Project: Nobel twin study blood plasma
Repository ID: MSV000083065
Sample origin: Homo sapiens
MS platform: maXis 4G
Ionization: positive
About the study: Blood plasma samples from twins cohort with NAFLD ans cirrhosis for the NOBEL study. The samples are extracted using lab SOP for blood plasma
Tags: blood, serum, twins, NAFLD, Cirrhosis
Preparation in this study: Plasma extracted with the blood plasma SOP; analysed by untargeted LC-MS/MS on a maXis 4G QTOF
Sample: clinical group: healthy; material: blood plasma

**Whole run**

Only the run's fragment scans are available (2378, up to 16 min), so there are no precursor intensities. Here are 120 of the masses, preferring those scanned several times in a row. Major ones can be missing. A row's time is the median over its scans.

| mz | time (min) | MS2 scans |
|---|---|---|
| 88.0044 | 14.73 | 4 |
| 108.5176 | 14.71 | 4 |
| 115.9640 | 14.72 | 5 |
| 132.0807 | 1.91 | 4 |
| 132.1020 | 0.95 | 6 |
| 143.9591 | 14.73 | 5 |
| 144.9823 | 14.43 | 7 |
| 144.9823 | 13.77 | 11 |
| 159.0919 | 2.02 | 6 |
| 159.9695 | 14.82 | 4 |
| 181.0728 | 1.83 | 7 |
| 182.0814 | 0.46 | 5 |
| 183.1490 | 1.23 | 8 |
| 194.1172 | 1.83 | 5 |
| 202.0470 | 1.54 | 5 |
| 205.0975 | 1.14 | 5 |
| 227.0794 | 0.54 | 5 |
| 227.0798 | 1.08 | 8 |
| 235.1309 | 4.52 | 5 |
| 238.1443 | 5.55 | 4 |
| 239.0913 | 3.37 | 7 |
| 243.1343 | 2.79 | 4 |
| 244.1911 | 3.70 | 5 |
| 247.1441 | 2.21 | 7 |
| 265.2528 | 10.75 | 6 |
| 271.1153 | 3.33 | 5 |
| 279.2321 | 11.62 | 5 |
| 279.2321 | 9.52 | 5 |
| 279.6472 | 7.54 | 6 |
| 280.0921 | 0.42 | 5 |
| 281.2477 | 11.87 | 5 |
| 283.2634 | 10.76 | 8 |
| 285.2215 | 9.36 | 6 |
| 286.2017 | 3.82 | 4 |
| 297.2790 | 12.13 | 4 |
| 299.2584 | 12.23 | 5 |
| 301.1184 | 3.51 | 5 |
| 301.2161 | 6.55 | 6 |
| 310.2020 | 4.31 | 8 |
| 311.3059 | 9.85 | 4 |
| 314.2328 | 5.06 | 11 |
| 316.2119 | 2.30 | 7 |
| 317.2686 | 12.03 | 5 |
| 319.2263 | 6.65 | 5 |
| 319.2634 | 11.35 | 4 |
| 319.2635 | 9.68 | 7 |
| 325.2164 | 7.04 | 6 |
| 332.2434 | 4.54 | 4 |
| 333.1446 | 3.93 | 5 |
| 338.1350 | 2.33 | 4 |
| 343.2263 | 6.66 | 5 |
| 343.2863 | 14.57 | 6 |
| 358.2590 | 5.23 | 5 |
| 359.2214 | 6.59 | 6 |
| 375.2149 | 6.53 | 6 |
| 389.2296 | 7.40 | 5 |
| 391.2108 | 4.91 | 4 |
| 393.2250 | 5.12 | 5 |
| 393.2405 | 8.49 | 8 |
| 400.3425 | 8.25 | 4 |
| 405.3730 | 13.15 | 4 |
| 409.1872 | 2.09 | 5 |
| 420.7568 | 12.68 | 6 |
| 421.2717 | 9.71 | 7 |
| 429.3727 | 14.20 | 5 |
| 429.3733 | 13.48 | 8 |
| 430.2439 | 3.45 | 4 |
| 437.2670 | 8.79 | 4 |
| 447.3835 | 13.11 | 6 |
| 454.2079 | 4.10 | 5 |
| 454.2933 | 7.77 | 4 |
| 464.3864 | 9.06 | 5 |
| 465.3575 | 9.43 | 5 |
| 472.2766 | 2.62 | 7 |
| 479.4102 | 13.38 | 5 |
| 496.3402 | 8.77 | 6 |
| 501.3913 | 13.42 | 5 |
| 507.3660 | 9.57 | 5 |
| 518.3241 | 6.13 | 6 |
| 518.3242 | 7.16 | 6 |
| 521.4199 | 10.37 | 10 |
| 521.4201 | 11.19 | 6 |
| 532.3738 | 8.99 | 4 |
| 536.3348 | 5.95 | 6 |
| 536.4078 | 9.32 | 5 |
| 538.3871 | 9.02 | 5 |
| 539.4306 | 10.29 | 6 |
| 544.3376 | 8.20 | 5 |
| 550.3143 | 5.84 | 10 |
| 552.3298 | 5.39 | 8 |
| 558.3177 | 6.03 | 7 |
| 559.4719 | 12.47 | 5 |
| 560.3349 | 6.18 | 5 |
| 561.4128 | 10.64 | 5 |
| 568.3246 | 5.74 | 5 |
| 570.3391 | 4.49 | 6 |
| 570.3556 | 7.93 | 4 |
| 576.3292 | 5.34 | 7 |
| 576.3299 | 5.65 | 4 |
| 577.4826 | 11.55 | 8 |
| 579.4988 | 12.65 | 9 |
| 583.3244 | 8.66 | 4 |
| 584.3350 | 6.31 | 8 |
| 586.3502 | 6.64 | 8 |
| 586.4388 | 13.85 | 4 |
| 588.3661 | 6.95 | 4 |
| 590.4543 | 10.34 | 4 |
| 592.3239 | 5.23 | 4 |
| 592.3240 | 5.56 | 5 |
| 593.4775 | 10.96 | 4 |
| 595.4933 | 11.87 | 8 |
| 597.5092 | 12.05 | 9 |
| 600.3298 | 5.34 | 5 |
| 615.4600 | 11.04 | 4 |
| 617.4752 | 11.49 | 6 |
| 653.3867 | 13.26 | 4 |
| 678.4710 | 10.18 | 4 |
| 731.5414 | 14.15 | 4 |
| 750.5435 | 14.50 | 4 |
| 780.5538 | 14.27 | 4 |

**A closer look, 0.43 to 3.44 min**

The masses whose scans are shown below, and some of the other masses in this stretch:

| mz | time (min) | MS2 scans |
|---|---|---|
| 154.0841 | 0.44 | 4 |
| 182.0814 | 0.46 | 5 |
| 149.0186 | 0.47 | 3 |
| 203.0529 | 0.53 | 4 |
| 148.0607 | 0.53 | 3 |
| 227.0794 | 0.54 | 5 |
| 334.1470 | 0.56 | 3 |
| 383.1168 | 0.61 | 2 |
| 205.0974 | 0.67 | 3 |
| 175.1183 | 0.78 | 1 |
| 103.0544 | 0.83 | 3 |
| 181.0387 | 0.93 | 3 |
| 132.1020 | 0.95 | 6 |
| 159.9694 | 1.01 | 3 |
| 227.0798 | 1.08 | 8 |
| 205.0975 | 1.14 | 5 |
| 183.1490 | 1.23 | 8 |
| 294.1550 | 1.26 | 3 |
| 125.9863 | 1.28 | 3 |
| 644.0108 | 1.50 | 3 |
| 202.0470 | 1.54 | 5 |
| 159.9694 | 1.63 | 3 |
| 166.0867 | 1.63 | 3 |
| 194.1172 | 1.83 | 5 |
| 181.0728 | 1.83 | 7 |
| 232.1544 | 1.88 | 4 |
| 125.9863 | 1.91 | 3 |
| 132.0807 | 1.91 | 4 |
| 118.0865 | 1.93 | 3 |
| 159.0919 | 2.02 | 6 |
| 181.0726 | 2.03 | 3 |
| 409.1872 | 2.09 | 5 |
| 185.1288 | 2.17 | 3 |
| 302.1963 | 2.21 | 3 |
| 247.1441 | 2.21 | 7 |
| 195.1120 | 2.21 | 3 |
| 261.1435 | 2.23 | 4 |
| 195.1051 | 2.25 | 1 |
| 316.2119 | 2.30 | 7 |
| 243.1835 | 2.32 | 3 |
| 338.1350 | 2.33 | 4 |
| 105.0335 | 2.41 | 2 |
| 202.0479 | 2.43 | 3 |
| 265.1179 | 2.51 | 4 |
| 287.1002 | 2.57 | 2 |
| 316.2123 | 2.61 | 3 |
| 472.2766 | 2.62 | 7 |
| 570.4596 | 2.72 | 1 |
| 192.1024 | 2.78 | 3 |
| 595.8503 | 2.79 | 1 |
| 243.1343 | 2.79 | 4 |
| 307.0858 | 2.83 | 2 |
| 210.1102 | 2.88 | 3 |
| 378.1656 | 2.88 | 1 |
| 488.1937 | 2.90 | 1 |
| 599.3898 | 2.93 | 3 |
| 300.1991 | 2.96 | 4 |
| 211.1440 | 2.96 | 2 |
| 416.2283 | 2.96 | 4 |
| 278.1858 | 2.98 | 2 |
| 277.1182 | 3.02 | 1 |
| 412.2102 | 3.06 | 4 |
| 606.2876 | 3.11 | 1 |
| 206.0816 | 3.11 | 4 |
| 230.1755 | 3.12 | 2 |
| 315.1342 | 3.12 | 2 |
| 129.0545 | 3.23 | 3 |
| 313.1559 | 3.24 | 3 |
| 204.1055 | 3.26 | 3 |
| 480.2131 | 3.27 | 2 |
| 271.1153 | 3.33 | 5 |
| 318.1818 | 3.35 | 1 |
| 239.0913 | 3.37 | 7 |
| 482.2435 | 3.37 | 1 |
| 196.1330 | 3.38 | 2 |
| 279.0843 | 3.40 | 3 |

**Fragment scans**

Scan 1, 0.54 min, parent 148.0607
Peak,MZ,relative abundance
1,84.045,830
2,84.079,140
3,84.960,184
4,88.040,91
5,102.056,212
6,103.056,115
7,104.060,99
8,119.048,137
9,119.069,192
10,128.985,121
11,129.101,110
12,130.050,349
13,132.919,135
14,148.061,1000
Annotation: Likely formula C5H9NO4 ([M+H]+, ion C5H10NO4+). Estimated probability 0.84. Class: Carboxylic acids and derivatives.
Ranked candidates for C5H9NO4 [M+H]+:
- glutamic acid, NC(CCC(=O)O)C(=O)O, p=33%
- 4-Hydroxyglutamate semialdehyde, NC(CC(O)C=O)C(=O)O, p=7%
- O=C(O)C1NCC(O)C1O, p=4%
- other, p=56%
Peak assignments:
- 148.061 = C5H10NO4+ (precursor)
- 130.050 = C5H8NO3+
- 102.056 = C4H8NO2+
- 88.040 = C3H6NO2+
- 84.045 = C4H6NO+

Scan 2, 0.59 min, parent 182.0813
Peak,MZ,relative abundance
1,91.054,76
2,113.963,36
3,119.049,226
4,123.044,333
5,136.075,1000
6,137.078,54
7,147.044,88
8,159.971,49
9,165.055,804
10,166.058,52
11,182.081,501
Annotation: Ion formula C9H12NO3+; adduct and structure open. Estimated probability 1.00. Class: Carboxylic acids and derivatives.
Peak assignments:
- 182.081 = C9H12NO3+ (precursor)
- 165.055 = C9H9O3+
- 147.044 = C9H7O2+
- 136.075 = C8H10NO+
- 123.044 = C7H7O2+
- 119.049 = C8H7O+
- 91.054 = C7H7+

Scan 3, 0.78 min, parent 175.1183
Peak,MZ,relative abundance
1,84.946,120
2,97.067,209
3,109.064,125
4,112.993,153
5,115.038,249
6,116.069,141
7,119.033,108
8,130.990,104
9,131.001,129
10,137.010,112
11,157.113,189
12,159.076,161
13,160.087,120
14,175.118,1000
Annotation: Best ion formula, uncertain: C6H15N4O2+. This scan alone may not settle the call.

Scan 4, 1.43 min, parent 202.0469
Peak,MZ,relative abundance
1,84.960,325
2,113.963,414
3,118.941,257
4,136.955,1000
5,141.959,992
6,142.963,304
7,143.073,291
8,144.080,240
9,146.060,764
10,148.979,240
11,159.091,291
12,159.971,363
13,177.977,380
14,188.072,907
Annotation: Unassigned.

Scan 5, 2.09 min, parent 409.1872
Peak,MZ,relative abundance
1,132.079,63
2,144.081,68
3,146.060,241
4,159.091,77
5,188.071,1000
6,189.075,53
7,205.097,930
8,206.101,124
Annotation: Ion formula C22H25N4O4+; adduct and structure open. Estimated probability 0.99. Class: Indoles and derivatives.
Peak assignments:
- 205.097 = C11H13N2O2+
- 188.071 = C11H10NO2+
- 159.091 = C10H11N2+
- 146.060 = C9H8NO+
- 144.081 = C10H10N+

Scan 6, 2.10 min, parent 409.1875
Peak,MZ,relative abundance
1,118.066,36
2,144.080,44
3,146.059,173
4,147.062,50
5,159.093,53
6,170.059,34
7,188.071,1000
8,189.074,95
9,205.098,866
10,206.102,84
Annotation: Ion formula C22H25N4O4+; adduct and structure open. Estimated probability 0.99. Class: Indoles and derivatives.
Peak assignments:
- 205.098 = C11H13N2O2+
- 188.071 = C11H10NO2+
- 146.059 = C9H8NO+
- 144.080 = C10H10N+

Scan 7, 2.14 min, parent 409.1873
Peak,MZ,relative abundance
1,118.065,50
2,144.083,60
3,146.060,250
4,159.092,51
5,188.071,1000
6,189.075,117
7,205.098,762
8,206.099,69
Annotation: Ion formula C22H25N4O4+; adduct and structure open. Estimated probability 0.99. Class: Indoles and derivatives.
Peak assignments:
- 205.098 = C11H13N2O2+
- 188.071 = C11H10NO2+
- 159.092 = C10H11N2+
- 146.060 = C9H8NO+
- 118.065 = C8H8N+

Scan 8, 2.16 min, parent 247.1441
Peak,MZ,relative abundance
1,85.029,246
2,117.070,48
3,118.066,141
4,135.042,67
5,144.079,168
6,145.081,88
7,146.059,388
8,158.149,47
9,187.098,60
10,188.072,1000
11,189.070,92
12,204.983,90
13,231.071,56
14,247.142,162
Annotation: Ion formula C14H19N2O2+; adduct and structure open. Estimated probability 0.99.
Peak assignments:
- 247.142 = C14H19N2O2+ (precursor)
- 188.072 = C11H10NO2+
- 146.059 = C9H8NO+
- 118.066 = C8H8N+
- 117.070 = C9H9+
- 85.029 = C4H5O2+

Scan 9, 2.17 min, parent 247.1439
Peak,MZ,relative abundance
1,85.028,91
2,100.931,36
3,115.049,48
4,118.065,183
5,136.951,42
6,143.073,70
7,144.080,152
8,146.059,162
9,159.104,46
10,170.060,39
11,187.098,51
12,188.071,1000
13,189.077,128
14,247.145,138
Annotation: Ion formula C14H19N2O2+; adduct and structure open. Estimated probability 0.99.
Peak assignments:
- 247.145 = C14H19N2O2+ (precursor)
- 188.071 = C11H10NO2+
- 144.080 = C10H10N+
- 118.065 = C8H8N+
- 115.049 = C4H7N2O2+
- 85.028 = C4H5O2+

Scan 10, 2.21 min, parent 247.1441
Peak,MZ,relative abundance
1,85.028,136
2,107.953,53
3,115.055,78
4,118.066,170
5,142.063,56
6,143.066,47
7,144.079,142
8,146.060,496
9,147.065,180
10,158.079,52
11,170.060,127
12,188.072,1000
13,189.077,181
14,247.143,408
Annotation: Ion formula C14H19N2O2+; adduct and structure open. Estimated probability 0.99.
Peak assignments:
- 247.143 = C14H19N2O2+ (precursor)
- 188.072 = C11H10NO2+
- 170.060 = C11H8NO+
- 146.060 = C9H8NO+
- 118.066 = C8H8N+
- 115.055 = C9H7+
- 85.028 = C4H5O2+

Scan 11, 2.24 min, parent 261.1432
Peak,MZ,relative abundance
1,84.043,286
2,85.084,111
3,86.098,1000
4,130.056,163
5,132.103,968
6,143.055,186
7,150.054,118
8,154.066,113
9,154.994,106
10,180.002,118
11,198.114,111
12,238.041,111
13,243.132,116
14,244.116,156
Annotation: Mass differences fit NH3 to 244.116, H2O to 243.132.

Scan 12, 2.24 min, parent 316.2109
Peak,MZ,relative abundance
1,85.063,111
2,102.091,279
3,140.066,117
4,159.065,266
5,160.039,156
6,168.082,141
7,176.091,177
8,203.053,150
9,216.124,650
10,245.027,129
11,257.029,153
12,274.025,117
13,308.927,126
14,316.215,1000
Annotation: By mass alone: 159.065 C7H11O4+.

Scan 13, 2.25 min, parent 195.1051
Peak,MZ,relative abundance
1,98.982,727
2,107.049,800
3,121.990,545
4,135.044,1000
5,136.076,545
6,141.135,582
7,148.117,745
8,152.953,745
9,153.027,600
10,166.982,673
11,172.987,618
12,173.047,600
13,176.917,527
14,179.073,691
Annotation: No annotation.

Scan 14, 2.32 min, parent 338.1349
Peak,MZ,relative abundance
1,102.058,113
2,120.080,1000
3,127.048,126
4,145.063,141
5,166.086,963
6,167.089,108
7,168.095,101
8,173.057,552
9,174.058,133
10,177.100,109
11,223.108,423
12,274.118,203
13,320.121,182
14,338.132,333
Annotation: Likely formula C15H19N3O6 ([M+H]+, ion C15H20N3O6+). Estimated probability 0.94.
Ranked candidates for C15H19N3O6 [M+H]+:
- Asp-Gly-Phe, NC(CC(=O)O)C(=O)NCC(=O)NC(Cc1ccccc1)C(=O)O, p=61%
- other, p=39%
Peak assignments:
- 338.132 = C15H20N3O6+ (precursor)
- 223.108 = C11H15N2O3+
- 166.086 = C9H12NO2+
- 145.063 = C8H7N3+•
- 120.080 = C8H10N+

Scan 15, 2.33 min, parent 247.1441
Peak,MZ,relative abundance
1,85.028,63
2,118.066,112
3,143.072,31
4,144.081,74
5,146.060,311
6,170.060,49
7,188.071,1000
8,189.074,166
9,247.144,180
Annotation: Ion formula C14H19N2O2+; adduct and structure open. Estimated probability 1.00. Class: Carboxylic acids and derivatives.
Peak assignments:
- 247.144 = C14H19N2O2+ (precursor)
- 188.071 = C11H10NO2+
- 170.060 = C11H8NO+
- 146.060 = C9H8NO+
- 144.081 = C10H10N+
- 118.066 = C8H8N+
- 85.028 = C4H5O2+

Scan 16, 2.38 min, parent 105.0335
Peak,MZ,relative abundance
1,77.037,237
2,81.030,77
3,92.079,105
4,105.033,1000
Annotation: Best ion formula, uncertain: C7H5O+. May be an in-source fragment.

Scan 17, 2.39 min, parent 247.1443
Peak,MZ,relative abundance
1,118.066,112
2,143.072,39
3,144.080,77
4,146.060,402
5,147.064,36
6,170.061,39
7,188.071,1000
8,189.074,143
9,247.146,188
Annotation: Ion formula C14H19N2O2+; adduct and structure open. Estimated probability 1.00. Class: Carboxylic acids and derivatives.
Peak assignments:
- 247.146 = C14H19N2O2+ (precursor)
- 188.071 = C11H10NO2+
- 146.060 = C9H8NO+
- 144.080 = C10H10N+
- 118.066 = C8H8N+

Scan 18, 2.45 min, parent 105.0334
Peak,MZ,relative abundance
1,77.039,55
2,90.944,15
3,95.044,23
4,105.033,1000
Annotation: Ion formula C7H5O+; adduct and structure open. May be an in-source fragment. Estimated probability 0.95.
Peak assignments:
- 105.033 = C7H5O+ (precursor)
- 77.039 = C6H5+

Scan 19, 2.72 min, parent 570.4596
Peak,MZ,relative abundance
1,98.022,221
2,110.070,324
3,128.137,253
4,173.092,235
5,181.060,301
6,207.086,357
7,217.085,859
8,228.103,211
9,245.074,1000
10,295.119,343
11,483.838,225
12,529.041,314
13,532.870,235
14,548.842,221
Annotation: By mass alone: 173.092 C7H13N2O3+.

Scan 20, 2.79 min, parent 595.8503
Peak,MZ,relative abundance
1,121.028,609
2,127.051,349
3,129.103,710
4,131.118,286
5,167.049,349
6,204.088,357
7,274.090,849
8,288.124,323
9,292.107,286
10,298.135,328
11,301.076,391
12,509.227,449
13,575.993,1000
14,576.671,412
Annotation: By mass alone: 131.118 C6H15N2O+, 129.103 C6H13N2O+.

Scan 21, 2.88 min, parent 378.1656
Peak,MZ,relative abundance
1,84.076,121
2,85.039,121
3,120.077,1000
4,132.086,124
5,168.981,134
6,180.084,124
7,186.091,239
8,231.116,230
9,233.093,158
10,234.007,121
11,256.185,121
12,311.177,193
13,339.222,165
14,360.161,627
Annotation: Best ion formula, uncertain: C18H24N3O6+.

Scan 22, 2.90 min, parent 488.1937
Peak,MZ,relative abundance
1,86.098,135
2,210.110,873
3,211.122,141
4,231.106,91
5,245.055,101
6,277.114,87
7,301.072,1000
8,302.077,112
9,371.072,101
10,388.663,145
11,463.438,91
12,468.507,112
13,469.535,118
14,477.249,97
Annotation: No confident match or formula.

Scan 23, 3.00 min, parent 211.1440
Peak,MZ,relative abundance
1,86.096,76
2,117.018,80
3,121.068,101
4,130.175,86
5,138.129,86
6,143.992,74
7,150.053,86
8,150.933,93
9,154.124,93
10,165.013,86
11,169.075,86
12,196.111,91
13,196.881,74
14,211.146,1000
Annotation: Best ion formula, uncertain: C11H19N2O2+.

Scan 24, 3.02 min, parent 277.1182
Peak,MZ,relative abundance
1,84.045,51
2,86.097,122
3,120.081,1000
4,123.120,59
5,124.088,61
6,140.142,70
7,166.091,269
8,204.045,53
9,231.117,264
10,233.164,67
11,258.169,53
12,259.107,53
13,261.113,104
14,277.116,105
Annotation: Likely formula C14H16N2O4 ([M+H]+, ion C14H17N2O4+). Estimated probability 0.90. Class: Carboxylic acids and derivatives.
Peak assignments:
- 277.116 = C14H17N2O4+ (precursor)
- 120.081 = C8H10N+
- 86.097 = C5H12N+
- 84.045 = C4H6NO+

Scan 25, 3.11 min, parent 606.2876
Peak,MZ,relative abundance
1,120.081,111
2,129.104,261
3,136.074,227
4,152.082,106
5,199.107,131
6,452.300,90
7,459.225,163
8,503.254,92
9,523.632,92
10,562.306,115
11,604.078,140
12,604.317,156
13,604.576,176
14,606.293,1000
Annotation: By mass alone: 152.082 C7H10N3O+, 120.081 C8H10N+.

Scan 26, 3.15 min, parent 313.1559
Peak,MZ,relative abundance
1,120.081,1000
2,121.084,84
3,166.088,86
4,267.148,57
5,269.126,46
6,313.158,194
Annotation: Putatively Phe-Phe (C18H20N2O3, [M+H]+): C(N)(Cc1ccccc1)C(O)=NC(Cc1ccccc1)C(=O)O. Compound class: Organic acids and derivatives > Carboxylic acids and derivatives.
Peak assignments:
- 313.158 = C18H21N2O3+ (precursor)
- 120.081 = C8H10N+ phenylalanine immonium

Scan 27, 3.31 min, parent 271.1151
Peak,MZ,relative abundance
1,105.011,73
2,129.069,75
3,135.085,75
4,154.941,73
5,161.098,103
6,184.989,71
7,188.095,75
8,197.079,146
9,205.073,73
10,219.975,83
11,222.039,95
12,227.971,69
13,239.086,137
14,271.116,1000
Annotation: Best ion formula, uncertain: C11H20NaO6+. This spectrum alone may not be enough to confirm it.

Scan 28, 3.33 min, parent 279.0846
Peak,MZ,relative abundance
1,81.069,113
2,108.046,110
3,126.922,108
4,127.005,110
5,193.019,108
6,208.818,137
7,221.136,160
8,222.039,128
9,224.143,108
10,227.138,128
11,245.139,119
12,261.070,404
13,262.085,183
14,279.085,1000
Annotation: Best ion formula, uncertain: C12H16NaO6+. This scan alone may not settle the call.

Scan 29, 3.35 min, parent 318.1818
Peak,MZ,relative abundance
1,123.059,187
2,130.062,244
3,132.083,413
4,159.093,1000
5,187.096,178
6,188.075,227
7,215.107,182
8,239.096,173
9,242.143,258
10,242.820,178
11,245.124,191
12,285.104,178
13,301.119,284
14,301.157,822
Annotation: Likely formula C17H23N3O3 ([M+H]+, ion C17H24N3O3+).

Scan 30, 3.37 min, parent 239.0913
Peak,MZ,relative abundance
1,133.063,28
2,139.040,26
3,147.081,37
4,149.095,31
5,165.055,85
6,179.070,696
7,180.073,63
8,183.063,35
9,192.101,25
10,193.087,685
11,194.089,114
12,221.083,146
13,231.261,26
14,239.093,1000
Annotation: Likely formula C12H14O5 ([M+H]+, ion C12H15O5+). This scan alone may not settle the call. Estimated probability 0.91.
Ranked candidates for C12H14O5 [M+H]+:
- 3-carboxy-4-methyl-5-propylene-2-furanpropanoic acid, CC=Cc1oc(CCC(=O)O)c(C(=O)O)c1C, p=32%
- 3,4-dimethyl-5-carboxyethyl-2-furanacrylic acid, Cc1c(C=CC(=O)O)oc(CCC(=O)O)c1C, p=13%
- CC1=CC(=O)C(CC(=O)O)(CC(=O)O)C(C)=C1, p=3%
- CC1=CC=C(C)C(CC(=O)O)(CC(=O)O)C1=O, p=3%
- other, p=49%
Peak assignments:
- 239.093 = C12H15O5+ (precursor)
- 193.087 = C11H13O3+
- 179.070 = C10H11O3+
- 165.055 = C9H9O3+
- 147.081 = C10H11O+

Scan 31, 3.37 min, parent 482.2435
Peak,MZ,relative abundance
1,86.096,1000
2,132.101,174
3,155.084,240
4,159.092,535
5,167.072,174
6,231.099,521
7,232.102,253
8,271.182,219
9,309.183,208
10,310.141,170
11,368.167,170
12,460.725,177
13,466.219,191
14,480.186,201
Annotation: By mass alone: 159.092 C10H11N2+.

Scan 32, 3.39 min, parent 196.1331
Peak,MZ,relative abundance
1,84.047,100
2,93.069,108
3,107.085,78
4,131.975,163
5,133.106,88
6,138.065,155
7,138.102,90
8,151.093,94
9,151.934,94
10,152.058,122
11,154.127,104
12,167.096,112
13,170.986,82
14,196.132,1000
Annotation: Best ion formula, uncertain: C11H18NO2+.

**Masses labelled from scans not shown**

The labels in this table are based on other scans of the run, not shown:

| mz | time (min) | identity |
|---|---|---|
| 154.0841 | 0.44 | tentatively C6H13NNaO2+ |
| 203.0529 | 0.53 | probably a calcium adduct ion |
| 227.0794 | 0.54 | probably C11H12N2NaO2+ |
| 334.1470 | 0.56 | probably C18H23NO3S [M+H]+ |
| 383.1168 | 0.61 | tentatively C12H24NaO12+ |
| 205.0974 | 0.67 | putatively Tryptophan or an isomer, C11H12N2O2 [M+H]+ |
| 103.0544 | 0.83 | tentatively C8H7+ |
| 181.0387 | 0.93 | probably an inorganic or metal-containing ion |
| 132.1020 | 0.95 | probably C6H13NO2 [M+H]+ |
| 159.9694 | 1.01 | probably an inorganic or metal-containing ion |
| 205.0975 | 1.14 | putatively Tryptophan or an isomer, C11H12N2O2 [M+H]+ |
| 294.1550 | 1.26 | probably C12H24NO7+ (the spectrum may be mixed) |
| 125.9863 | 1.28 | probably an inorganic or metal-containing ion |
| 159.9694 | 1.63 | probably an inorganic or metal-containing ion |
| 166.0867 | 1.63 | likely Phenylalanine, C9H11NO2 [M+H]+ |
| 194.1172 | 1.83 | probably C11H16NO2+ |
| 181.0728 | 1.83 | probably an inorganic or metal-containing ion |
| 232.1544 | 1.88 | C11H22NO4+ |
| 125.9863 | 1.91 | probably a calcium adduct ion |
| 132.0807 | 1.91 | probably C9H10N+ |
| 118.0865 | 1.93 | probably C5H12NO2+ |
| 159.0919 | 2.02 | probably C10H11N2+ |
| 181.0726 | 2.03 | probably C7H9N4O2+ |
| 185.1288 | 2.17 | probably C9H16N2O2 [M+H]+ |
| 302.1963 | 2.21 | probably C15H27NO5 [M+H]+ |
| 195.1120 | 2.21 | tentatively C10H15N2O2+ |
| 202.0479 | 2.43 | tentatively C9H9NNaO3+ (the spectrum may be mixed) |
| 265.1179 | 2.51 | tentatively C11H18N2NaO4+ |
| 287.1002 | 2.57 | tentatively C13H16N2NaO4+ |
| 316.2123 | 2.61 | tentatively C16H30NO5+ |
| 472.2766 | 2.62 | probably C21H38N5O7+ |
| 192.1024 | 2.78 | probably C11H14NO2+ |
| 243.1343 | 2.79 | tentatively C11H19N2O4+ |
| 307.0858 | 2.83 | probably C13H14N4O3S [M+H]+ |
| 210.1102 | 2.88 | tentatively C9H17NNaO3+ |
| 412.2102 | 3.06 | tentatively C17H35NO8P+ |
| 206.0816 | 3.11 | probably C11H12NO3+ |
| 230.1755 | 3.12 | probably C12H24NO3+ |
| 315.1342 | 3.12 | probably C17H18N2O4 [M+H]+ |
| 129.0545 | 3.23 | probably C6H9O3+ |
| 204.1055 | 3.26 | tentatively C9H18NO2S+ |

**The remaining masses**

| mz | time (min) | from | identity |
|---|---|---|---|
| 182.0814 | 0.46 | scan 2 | C9H12NO3+ |
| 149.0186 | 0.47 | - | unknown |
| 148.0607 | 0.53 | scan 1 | probably C5H9NO4 [M+H]+ |
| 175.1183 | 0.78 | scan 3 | tentatively C6H15N4O2+ |
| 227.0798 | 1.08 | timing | probably [M+Na]+ of the molecule that gives 205.0975 (putatively Tryptophan or an isomer) |
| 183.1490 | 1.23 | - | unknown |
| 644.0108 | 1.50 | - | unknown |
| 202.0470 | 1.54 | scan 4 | unknown |
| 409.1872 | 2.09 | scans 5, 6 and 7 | C22H25N4O4+ |
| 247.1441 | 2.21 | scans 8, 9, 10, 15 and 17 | C14H19N2O2+ |
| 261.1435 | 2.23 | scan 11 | unknown |
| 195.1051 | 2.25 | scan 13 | unknown |
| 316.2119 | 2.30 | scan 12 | unknown |
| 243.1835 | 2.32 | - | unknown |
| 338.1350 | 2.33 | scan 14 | probably C15H19N3O6 [M+H]+ |
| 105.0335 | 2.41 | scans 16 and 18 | tentatively C7H5O+ |
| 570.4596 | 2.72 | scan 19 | unknown |
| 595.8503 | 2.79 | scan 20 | unknown |
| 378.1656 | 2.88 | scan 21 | tentatively C18H24N3O6+ |
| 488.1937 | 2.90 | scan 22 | unknown |
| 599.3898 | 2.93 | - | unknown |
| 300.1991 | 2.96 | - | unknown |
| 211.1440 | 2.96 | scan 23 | tentatively C11H19N2O2+ |
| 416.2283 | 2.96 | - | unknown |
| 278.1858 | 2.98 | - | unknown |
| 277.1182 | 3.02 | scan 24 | probably C14H16N2O4 [M+H]+ |
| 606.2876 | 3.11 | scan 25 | unknown |
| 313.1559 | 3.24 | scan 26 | putatively Phe-Phe, C18H20N2O3 [M+H]+ |
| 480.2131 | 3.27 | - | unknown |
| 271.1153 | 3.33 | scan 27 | tentatively C11H20NaO6+ |
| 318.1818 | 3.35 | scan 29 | probably C17H23N3O3 [M+H]+ |
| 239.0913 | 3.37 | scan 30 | probably C12H14O5 [M+H]+ |
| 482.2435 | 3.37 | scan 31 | unknown |
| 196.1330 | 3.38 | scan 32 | tentatively C11H18NO2+ |
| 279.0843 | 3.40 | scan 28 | tentatively C12H16NaO6+ |

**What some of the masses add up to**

- At 1.14 min, 2 masses probably come from one molecule, putatively Tryptophan or an isomer (C11H12N2O2): 205.0975 [M+H]+ and 227.0798 [M+Na]+.